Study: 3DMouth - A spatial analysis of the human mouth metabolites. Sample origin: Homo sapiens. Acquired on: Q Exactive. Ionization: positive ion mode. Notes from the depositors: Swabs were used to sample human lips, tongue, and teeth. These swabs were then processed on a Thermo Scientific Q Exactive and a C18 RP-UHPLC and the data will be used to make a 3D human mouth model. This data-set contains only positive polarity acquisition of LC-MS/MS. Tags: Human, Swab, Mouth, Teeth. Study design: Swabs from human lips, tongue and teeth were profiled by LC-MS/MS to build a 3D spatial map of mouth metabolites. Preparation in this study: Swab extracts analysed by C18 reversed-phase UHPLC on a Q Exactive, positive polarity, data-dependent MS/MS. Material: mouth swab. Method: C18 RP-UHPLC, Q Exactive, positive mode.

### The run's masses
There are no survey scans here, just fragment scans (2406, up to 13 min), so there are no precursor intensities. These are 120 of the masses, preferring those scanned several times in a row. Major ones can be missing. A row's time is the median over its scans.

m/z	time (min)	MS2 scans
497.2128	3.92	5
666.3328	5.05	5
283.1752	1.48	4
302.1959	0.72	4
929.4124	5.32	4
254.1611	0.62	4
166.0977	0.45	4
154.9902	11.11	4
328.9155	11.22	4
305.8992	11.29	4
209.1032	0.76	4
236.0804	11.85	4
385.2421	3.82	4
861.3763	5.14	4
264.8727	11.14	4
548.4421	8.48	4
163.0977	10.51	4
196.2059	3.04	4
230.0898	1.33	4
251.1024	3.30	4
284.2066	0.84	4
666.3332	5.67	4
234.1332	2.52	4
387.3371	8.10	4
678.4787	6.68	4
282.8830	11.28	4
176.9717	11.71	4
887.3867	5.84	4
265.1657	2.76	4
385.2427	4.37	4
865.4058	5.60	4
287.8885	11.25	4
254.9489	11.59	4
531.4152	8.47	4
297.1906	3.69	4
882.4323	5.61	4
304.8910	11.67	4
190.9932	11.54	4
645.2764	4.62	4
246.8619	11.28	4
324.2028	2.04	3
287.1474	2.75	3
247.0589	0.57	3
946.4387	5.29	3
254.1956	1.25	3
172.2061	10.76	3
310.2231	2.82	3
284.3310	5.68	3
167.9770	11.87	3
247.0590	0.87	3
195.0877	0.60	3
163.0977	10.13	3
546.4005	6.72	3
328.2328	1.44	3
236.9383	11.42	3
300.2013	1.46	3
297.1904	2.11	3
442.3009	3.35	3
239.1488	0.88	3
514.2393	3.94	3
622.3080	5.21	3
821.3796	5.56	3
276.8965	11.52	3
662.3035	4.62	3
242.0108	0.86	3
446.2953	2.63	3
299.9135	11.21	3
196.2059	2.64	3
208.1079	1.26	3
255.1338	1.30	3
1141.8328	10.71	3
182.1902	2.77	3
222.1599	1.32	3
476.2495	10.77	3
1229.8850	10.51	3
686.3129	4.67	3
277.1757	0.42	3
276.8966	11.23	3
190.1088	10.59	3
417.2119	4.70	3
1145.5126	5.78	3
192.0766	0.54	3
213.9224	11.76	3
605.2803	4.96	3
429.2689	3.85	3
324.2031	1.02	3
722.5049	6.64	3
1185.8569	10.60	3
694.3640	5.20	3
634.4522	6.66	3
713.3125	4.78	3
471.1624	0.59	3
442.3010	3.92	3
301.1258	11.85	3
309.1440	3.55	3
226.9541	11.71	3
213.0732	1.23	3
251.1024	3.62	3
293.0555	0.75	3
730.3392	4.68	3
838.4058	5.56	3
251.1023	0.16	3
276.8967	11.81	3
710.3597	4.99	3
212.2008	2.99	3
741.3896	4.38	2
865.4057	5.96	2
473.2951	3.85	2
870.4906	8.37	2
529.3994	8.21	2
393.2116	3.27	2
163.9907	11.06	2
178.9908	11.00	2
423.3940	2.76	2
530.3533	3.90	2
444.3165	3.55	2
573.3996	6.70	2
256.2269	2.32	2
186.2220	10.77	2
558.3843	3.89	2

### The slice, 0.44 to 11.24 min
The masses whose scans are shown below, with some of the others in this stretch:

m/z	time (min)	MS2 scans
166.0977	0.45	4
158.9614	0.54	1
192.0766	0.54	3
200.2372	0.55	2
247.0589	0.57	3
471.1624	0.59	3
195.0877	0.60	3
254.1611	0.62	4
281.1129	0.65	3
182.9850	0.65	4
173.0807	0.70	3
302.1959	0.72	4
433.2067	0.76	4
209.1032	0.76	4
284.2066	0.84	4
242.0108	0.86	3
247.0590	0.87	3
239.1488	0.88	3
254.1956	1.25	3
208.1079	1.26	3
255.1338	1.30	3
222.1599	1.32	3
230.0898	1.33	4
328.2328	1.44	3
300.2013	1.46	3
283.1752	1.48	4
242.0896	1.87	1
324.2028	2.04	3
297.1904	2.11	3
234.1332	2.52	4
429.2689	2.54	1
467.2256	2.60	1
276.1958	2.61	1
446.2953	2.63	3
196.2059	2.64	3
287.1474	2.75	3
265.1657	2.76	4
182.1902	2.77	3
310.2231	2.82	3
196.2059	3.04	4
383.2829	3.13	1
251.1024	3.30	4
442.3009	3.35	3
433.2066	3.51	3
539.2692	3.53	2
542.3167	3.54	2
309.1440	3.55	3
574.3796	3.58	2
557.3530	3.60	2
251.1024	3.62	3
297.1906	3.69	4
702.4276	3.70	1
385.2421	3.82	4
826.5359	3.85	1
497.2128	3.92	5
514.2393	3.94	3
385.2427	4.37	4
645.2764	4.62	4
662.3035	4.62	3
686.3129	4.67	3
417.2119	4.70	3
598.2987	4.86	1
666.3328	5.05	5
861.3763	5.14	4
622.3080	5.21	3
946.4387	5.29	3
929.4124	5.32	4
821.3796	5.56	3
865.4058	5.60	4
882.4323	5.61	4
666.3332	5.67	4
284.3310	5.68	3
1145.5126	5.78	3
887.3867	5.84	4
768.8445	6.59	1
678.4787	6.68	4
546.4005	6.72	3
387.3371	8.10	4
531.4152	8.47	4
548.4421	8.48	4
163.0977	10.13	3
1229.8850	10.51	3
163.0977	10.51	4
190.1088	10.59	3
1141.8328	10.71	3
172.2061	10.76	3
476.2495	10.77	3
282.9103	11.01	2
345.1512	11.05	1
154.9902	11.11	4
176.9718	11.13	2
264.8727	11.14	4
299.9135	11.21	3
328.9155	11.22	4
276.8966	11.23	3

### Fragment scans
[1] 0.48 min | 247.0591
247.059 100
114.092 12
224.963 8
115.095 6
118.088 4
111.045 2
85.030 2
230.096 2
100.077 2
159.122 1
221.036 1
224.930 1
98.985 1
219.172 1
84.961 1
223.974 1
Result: Ion formula probably C9H12KN4O2+. This ion alone may not settle the call.

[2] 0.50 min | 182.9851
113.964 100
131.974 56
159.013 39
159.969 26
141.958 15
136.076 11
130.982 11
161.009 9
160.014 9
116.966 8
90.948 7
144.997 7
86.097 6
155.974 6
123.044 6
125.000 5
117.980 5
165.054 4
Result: Likely inorganic or metal-containing ion. Estimated probability 0.80.

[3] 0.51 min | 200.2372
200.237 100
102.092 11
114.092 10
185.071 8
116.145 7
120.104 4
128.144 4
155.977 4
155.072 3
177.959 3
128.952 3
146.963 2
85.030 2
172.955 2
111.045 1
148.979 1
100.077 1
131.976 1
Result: Assigned product ions: 128.144 C8H18N+, 116.145 C7H18N+. Ion formula probably C13H30N+.

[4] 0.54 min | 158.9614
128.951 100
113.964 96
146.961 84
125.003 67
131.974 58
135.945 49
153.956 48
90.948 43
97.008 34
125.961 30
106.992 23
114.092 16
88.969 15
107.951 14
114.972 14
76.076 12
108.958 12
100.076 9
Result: Likely salt cluster ion. Estimated probability 0.80.

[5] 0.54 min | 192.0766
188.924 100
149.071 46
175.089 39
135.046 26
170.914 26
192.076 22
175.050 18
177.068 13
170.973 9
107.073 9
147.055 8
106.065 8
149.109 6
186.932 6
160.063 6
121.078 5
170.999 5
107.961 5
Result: Mass differences fit NH3 to 175.050, HNCO to 149.071. Ion formula probably C9H10N3O2+. Some main peaks are unassigned, so the spectrum may be mixed.

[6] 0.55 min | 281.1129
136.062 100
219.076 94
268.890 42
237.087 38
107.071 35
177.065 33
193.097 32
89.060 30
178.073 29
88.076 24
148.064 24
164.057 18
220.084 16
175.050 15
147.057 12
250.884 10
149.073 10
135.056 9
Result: Assigned ions: 219.076 C11H11N2O3+, 136.062 C4H10NO4+. Ion formula probably C13H17N2O5+. Estimated probability 0.65.

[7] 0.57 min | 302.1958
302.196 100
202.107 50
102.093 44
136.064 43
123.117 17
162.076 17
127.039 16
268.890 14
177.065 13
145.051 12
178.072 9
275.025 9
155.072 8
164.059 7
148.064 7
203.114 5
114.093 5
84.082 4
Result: Fragment formulas: 202.107 C9H16NO4+, 123.117 C9H15+, 102.093 C5H12NO+. Likely formula C15H27NO5 ([M+H]+, ion C15H28NO5+). Estimated probability 0.79.
Ranked candidates for C15H27NO5 [M+H]+: CC1(C)CC(O)CC(C)(C)N1CCOC(=O)CCC(=O)O (0.52) | not listed (0.48)

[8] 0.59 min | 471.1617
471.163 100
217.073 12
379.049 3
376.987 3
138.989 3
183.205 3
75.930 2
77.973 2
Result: [M+K]+ of C20H32O10; best candidate, uncertain: 1,4,7,14,17,20-hexaoxacyclohexacosane-8,13,21,26-tetrone, O=C1CCCCC(=O)OCCOCCOC(=O)CCCCC(=O)OCCOCCO1. Estimated probability 0.57. Likely class: Carboxylic acids and derivatives. This ion alone may not settle the call.

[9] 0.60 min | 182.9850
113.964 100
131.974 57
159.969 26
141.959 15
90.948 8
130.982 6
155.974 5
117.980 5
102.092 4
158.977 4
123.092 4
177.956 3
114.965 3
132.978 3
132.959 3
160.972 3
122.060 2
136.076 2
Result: Likely inorganic or metal-containing ion. Estimated probability 0.80.

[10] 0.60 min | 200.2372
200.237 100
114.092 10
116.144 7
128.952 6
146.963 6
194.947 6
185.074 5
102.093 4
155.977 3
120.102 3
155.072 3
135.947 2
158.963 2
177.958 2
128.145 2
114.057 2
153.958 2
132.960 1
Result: Ion formula probably C13H30N+.

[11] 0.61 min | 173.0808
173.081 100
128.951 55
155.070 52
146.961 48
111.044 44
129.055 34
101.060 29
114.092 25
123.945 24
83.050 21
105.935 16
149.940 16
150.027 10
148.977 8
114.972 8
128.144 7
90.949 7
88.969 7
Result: Ion formula probably C8H13O4+. May be an in-source fragment.

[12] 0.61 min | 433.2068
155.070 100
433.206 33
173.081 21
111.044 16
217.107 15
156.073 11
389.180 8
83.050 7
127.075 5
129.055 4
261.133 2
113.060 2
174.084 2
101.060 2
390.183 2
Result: [M+H]+ of C20H32O10; best candidate, uncertain: 1,4,7,14,17,20-hexaoxacyclohexacosane-8,13,21,26-tetrone, O=C1CCCCC(=O)OCCOCCOC(=O)CCCCC(=O)OCCOCCO1. Estimated probability 0.67. Likely class: Carboxylic acids and derivatives.
Ranked candidates for C20H32O10 [M+H]+: 1,4,7,14,17,20-hexaoxacyclohexacosane-8,13,21,26-tetrone, O=C1CCCCC(=O)OCCOCCOC(=O)CCCCC(=O)OCCOCCO1 (0.67) | not listed (0.33)

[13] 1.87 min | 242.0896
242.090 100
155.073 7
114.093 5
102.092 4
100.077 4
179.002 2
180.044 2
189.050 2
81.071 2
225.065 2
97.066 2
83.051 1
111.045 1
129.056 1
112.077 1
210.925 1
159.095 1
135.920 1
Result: Ion formula C11H13N3NaO2+; adduct and structure open. This ion alone may not settle the call. Estimated probability 0.97.

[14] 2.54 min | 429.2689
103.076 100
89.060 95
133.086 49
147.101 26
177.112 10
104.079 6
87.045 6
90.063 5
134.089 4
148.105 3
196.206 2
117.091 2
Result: [M+H]+ of C19H40O10, probably nonaethylene glycol monomethyl ether, COCCOCCOCCOCCOCCOCCOCCOCCOCCO. Estimated probability 0.76. Likely class: Organooxygen compounds.
Ranked candidates for C19H40O10 [M+H]+: nonaethylene glycol monomethyl ether, COCCOCCOCCOCCOCCOCCOCCOCCOCCO (0.76) | not listed (0.24)

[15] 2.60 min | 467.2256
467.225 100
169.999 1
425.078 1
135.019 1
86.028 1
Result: Appears at about the same time as scan 14, and the two masses fit one molecule, C19H40O10, as [M+H]+ there and [M+K]+ here. That would make the ion C19H40KO10+.

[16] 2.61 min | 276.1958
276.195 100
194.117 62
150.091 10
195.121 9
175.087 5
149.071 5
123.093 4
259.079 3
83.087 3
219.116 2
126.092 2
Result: Ion formula probably C15H27NNaO2+. This ion alone may not settle the call.

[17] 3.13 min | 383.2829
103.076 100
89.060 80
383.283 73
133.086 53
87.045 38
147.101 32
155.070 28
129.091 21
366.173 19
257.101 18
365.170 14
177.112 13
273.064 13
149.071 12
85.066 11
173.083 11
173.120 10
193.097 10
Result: By mass alone: 89.060 C4H9O2+, 87.045 C4H7O2+. Possible markers: 89.060 (polyethylene glycol unit).

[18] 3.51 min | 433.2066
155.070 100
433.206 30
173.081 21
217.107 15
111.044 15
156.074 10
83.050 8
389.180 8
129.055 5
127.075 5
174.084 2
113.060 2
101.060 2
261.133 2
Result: Ion formula C20H33O10+; adduct and structure open. Estimated probability 0.94. Likely class: Carboxylic acids and derivatives. May be an in-source fragment.

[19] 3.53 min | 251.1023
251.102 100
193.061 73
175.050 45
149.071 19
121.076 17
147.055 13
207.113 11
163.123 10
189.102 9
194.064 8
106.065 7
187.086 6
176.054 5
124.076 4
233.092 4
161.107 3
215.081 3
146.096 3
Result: Peaks explained: 193.061 C9H9N2O3+, 175.050 C9H7N2O2+. Ion formula C12H15N2O4+; adduct and structure open. Estimated probability 1.00.

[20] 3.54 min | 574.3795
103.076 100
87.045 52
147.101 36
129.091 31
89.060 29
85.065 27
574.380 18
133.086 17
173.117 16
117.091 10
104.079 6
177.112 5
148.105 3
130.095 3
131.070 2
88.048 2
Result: Fragments: 103.076 C5H11O2+, 87.045 C4H7O2+. Likely formula C26H52O12 ([M+NH4]+, ion C26H56NO12+). Estimated probability 0.95. Likely class: Organooxygen compounds.
Ranked candidates for C26H52O12 [M+NH4]+: C=CCOCCOCCOCCOCCOCCOCCOCCOCCOCCOCCOCCOC (0.50) | COCCOCCOCCOCCOCCOCCOCCOCCOCCOCCOC1CCCCO1 (0.06) | COCCOCCOCCOCCOCCOCCOCCOCCOCCOCCC(=O)OC(C)(C)C (0.05) | not listed (0.39)

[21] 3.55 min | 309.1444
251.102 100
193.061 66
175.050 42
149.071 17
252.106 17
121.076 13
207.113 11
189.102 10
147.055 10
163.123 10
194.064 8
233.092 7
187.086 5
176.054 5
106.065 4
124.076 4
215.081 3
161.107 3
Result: Likely formula C15H20N2O5 ([M+H]+, ion C15H21N2O5+). Estimated probability 0.92.

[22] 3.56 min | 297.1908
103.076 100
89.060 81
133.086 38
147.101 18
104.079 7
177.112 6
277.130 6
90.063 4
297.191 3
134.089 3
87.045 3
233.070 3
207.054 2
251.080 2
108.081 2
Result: Likely formula C13H28O7 ([M+H]+, ion C13H29O7+). Estimated probability 0.99. Likely class: Organooxygen compounds.
Ranked candidates for C13H28O7 [M+H]+: hexaethylene glycol monomethyl ether, COCCOCCOCCOCCOCCOCCO (0.56) | not listed (0.44)

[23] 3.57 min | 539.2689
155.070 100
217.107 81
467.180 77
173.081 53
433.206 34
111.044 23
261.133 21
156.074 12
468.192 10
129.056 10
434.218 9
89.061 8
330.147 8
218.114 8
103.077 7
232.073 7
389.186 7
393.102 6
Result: Likely formula C24H42O13 ([M+H]+, ion C24H43O13+). Estimated probability 0.92. Likely class: Carboxylic acids and derivatives.

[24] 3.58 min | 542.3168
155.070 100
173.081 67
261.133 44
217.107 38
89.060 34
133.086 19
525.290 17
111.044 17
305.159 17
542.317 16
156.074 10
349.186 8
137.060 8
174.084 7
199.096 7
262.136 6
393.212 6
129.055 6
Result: Likely formula C24H44O12 ([M+NH4]+, ion C24H48NO12+). Estimated probability 0.93. Likely class: Carboxylic acids and derivatives.

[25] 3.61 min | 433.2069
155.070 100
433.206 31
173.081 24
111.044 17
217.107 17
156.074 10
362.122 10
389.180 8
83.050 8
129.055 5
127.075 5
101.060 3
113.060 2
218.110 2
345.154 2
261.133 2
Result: Ion formula C20H33O10+; adduct and structure open. Estimated probability 0.94. Likely class: Carboxylic acids and derivatives. May be an in-source fragment.

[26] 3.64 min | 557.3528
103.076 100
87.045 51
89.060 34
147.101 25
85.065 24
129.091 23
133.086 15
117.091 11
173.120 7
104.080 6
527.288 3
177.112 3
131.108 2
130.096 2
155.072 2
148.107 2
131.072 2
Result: Elutes with scan 20, and together they fit one molecule, C26H52O12, as [M+NH4]+ there and [M+H]+ here. Fragment formulas: 103.076 C5H11O2+, 87.045 C4H7O2+. [M+H]+ of C26H52O12; best candidate, uncertain: C=CCOCCOCCOCCOCCOCCOCCOCCOCCOCCOCCOCCOC. Estimated probability 0.61. Likely class: Organooxygen compounds.
Ranked candidates for C26H52O12 [M+H]+: C=CCOCCOCCOCCOCCOCCOCCOCCOCCOCCOCCOCCOC (0.61) | COCCOCCOCCOCCOCCOCCOCCOCCOCCOCCOC1CCCCO1 (0.06) | C=COCCCOCCOCCOCCOCCOCCOCCOCCOCCOCCOCCOC (0.03) | not listed (0.30)

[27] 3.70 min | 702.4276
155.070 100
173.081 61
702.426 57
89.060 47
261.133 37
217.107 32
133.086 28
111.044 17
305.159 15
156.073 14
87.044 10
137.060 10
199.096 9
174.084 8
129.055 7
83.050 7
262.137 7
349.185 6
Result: Fragment formulas: 261.133 C12H21O6+, 89.060 C4H9O2+. Ion formula probably C32H64NO15+. Estimated probability 0.55.

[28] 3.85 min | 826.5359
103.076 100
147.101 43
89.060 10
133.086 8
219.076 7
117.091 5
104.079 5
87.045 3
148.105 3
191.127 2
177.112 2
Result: Fragment formulas: 147.101 C7H15O3+, 117.091 C6H13O2+, 103.076 C5H11O2+, 89.060 C4H9O2+. Ion formula probably C37H80NO18+. Estimated probability 0.63.
Ranked candidates for C37H76O18 [M+NH4]+: CCOCCOCCOCCOCCOCCOCCOCCOCCOCCOCCOCCOCCOCCOCCOCCOCCOCCOC (0.13) | not listed (0.87)

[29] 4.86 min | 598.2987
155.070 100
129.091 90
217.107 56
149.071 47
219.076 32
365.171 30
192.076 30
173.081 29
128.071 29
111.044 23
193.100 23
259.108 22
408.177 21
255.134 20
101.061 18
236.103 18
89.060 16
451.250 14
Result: By mass alone: 89.060 C4H9O2+. Possible markers: 89.060 (polyethylene glycol unit).

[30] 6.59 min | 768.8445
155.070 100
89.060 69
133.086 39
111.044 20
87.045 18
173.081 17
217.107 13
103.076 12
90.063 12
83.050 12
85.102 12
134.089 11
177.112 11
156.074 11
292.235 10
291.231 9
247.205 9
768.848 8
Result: By mass alone: 89.060 C4H9O2+, 87.045 C4H7O2+, 85.102 C6H13+. Possible markers: 89.060 (polyethylene glycol unit).

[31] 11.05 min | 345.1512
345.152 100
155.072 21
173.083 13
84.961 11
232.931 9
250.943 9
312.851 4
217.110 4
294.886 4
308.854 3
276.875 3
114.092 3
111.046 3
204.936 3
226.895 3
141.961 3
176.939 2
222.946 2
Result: Ion formula C14H26NaO8+; adduct and structure open. This ion alone may not settle the call.

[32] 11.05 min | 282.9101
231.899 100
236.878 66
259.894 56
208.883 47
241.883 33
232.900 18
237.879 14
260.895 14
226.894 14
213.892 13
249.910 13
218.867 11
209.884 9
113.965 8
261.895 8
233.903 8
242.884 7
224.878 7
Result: Likely inorganic or metal-containing ion. Estimated probability 0.80.

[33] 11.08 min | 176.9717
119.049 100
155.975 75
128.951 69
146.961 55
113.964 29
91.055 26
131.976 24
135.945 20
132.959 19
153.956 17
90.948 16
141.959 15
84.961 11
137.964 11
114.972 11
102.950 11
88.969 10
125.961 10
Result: Likely inorganic or metal-containing ion. Estimated probability 0.80.

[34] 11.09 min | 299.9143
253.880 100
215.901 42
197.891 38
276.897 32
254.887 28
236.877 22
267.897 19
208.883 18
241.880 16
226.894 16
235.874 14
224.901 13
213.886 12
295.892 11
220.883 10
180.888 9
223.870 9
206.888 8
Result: Likely inorganic or metal-containing ion. Estimated probability 0.80.

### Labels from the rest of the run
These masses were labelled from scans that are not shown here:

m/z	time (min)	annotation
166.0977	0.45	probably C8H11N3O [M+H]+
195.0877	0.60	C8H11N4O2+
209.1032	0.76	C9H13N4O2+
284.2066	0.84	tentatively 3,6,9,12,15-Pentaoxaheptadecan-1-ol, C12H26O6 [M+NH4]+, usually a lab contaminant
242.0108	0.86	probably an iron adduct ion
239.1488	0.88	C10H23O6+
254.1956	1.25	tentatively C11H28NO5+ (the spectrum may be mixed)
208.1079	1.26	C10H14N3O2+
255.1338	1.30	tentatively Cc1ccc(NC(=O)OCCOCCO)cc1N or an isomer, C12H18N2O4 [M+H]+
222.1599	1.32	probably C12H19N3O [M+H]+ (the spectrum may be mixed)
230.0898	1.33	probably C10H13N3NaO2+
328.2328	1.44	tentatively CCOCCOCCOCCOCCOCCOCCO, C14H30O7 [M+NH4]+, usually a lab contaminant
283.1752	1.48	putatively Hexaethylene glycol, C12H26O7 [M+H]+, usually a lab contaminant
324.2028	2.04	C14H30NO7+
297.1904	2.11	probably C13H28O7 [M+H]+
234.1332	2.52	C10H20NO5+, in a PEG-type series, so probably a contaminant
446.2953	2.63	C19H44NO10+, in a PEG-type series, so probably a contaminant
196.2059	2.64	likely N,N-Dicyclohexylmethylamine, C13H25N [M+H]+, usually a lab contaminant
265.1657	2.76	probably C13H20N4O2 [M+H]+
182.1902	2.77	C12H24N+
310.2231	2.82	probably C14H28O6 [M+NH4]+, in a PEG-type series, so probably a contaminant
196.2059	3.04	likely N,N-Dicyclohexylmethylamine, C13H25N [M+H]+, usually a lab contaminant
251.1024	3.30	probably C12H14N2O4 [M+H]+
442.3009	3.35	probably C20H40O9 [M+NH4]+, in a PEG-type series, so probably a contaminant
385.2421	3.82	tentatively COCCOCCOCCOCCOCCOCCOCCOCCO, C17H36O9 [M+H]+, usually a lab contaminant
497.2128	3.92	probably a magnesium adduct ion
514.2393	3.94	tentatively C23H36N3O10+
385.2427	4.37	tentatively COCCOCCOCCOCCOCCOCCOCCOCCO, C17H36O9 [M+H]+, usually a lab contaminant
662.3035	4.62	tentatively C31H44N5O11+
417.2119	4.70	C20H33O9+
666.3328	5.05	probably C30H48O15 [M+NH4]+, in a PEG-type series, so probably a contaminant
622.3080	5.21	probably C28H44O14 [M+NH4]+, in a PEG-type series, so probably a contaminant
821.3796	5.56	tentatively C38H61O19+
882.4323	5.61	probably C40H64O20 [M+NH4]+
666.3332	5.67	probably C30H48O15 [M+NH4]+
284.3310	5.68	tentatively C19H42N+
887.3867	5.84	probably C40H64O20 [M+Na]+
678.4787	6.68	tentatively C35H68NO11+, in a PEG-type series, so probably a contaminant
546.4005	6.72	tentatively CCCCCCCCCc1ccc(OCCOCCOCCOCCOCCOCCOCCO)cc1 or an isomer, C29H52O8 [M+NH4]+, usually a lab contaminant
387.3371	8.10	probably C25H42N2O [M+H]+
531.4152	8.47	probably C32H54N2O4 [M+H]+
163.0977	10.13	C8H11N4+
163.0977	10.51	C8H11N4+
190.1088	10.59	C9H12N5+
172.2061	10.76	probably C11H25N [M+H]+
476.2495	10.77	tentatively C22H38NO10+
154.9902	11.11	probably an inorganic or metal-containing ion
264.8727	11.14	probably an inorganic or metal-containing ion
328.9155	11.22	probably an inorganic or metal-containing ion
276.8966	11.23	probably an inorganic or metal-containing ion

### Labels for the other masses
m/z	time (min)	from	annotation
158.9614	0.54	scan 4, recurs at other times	probably a salt cluster ion (perhaps background, or a peak's tail)
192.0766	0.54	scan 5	tentatively C9H10N3O2+ (the spectrum may be mixed)
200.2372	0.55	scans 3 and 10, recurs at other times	tentatively C13H30N+ (perhaps background, or a peak's tail)
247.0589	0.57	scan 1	tentatively C9H12KN4O2+
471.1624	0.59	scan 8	tentatively 1,4,7,14,17,20-hexaoxacyclohexacosane-8,13,21,26-tetrone, C20H32O10 [M+K]+, usually a lab contaminant
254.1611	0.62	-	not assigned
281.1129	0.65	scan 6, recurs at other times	tentatively C13H17N2O5+ (perhaps background, or a peak's tail)
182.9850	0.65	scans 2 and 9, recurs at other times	probably an inorganic or metal-containing ion (perhaps background, or a peak's tail)
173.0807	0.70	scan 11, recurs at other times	tentatively C8H13O4+ (perhaps background, or a peak's tail)
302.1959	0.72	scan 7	probably C15H27NO5 [M+H]+
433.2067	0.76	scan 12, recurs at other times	tentatively 1,4,7,14,17,20-hexaoxacyclohexacosane-8,13,21,26-tetrone, C20H32O10 [M+H]+, usually a lab contaminant (perhaps background, or a peak's tail)
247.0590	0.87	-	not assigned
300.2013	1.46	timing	probably [M+NH4]+ of the molecule that gives 283.1752 (putatively Hexaethylene glycol), usually a lab contaminant
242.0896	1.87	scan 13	probably C11H13N3NaO2+
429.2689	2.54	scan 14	likely nonaethylene glycol monomethyl ether, C19H40O10 [M+H]+, usually a lab contaminant
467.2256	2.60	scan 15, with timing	probably [M+K]+ of the molecule that gives 429.2689 (likely nonaethylene glycol monomethyl ether), usually a lab contaminant
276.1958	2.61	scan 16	tentatively C15H27NNaO2+
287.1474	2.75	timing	probably [M+Na]+ of the molecule that gives 265.1657 (C13H20N4O2)
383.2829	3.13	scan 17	not assigned
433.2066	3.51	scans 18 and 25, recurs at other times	C20H33O10+ (perhaps background, or a peak's tail)
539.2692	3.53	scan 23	probably C24H42O13 [M+H]+
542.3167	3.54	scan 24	probably C24H44O12 [M+NH4]+, in a PEG-type series, so probably a contaminant
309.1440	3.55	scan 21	probably C15H20N2O5 [M+H]+
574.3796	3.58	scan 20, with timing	probably [M+NH4]+ of the molecule that gives 557.3530 (tentatively C=CCOCCOCCOCCOCCOCCOCCOCCOCCOCCOCCOCCOC), usually a lab contaminant
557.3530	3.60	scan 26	tentatively C=CCOCCOCCOCCOCCOCCOCCOCCOCCOCCOCCOCCOC, C26H52O12 [M+H]+, usually a lab contaminant
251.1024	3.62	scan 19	C12H15N2O4+
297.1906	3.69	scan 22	probably C13H28O7 [M+H]+
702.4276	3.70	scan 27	tentatively C32H64NO15+
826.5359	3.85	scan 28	tentatively C37H80NO18+
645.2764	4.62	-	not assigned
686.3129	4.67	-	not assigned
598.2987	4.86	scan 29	not assigned
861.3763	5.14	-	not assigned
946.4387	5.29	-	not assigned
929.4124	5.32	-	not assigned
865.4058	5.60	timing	probably [M+H]+ of the molecule that gives 882.4323 (C40H64O20)
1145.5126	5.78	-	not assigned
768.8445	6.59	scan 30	not assigned
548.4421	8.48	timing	probably [M+NH4]+ of the molecule that gives 531.4152 (C32H54N2O4)
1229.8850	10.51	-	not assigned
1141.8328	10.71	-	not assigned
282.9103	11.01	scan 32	probably an inorganic or metal-containing ion
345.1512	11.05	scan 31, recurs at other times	probably C14H26NaO8+ (perhaps background, or a peak's tail)
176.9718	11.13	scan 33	probably an inorganic or metal-containing ion
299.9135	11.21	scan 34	probably an inorganic or metal-containing ion

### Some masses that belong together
- At 1.48 min, 2 masses probably come from one molecule, putatively Hexaethylene glycol (C12H26O7), usually a lab contaminant: 283.1752 [M+H]+ and 300.2013 [M+NH4]+.
- At 2.54 min, 2 masses probably come from one molecule, likely nonaethylene glycol monomethyl ether (C19H40O10), usually a lab contaminant: 429.2689 [M+H]+ and 467.2256 [M+K]+.
- At 2.76 min, 2 masses probably come from one molecule, C13H20N4O2: 265.1657 [M+H]+ and 287.1474 [M+Na]+.
- At 3.60 min, 2 masses probably come from one molecule, tentatively C=CCOCCOCCOCCOCCOCCOCCOCCOCCOCCOCCOCCOC (C26H52O12), usually a lab contaminant: 557.3530 [M+H]+ and 574.3796 [M+NH4]+.
- At 5.61 min, 2 masses probably come from one molecule, C40H64O20: 882.4323 [M+NH4]+ and 865.4058 [M+H]+.
- At 8.47 min, 2 masses probably come from one molecule, C32H54N2O4: 531.4152 [M+H]+ and 548.4421 [M+NH4]+.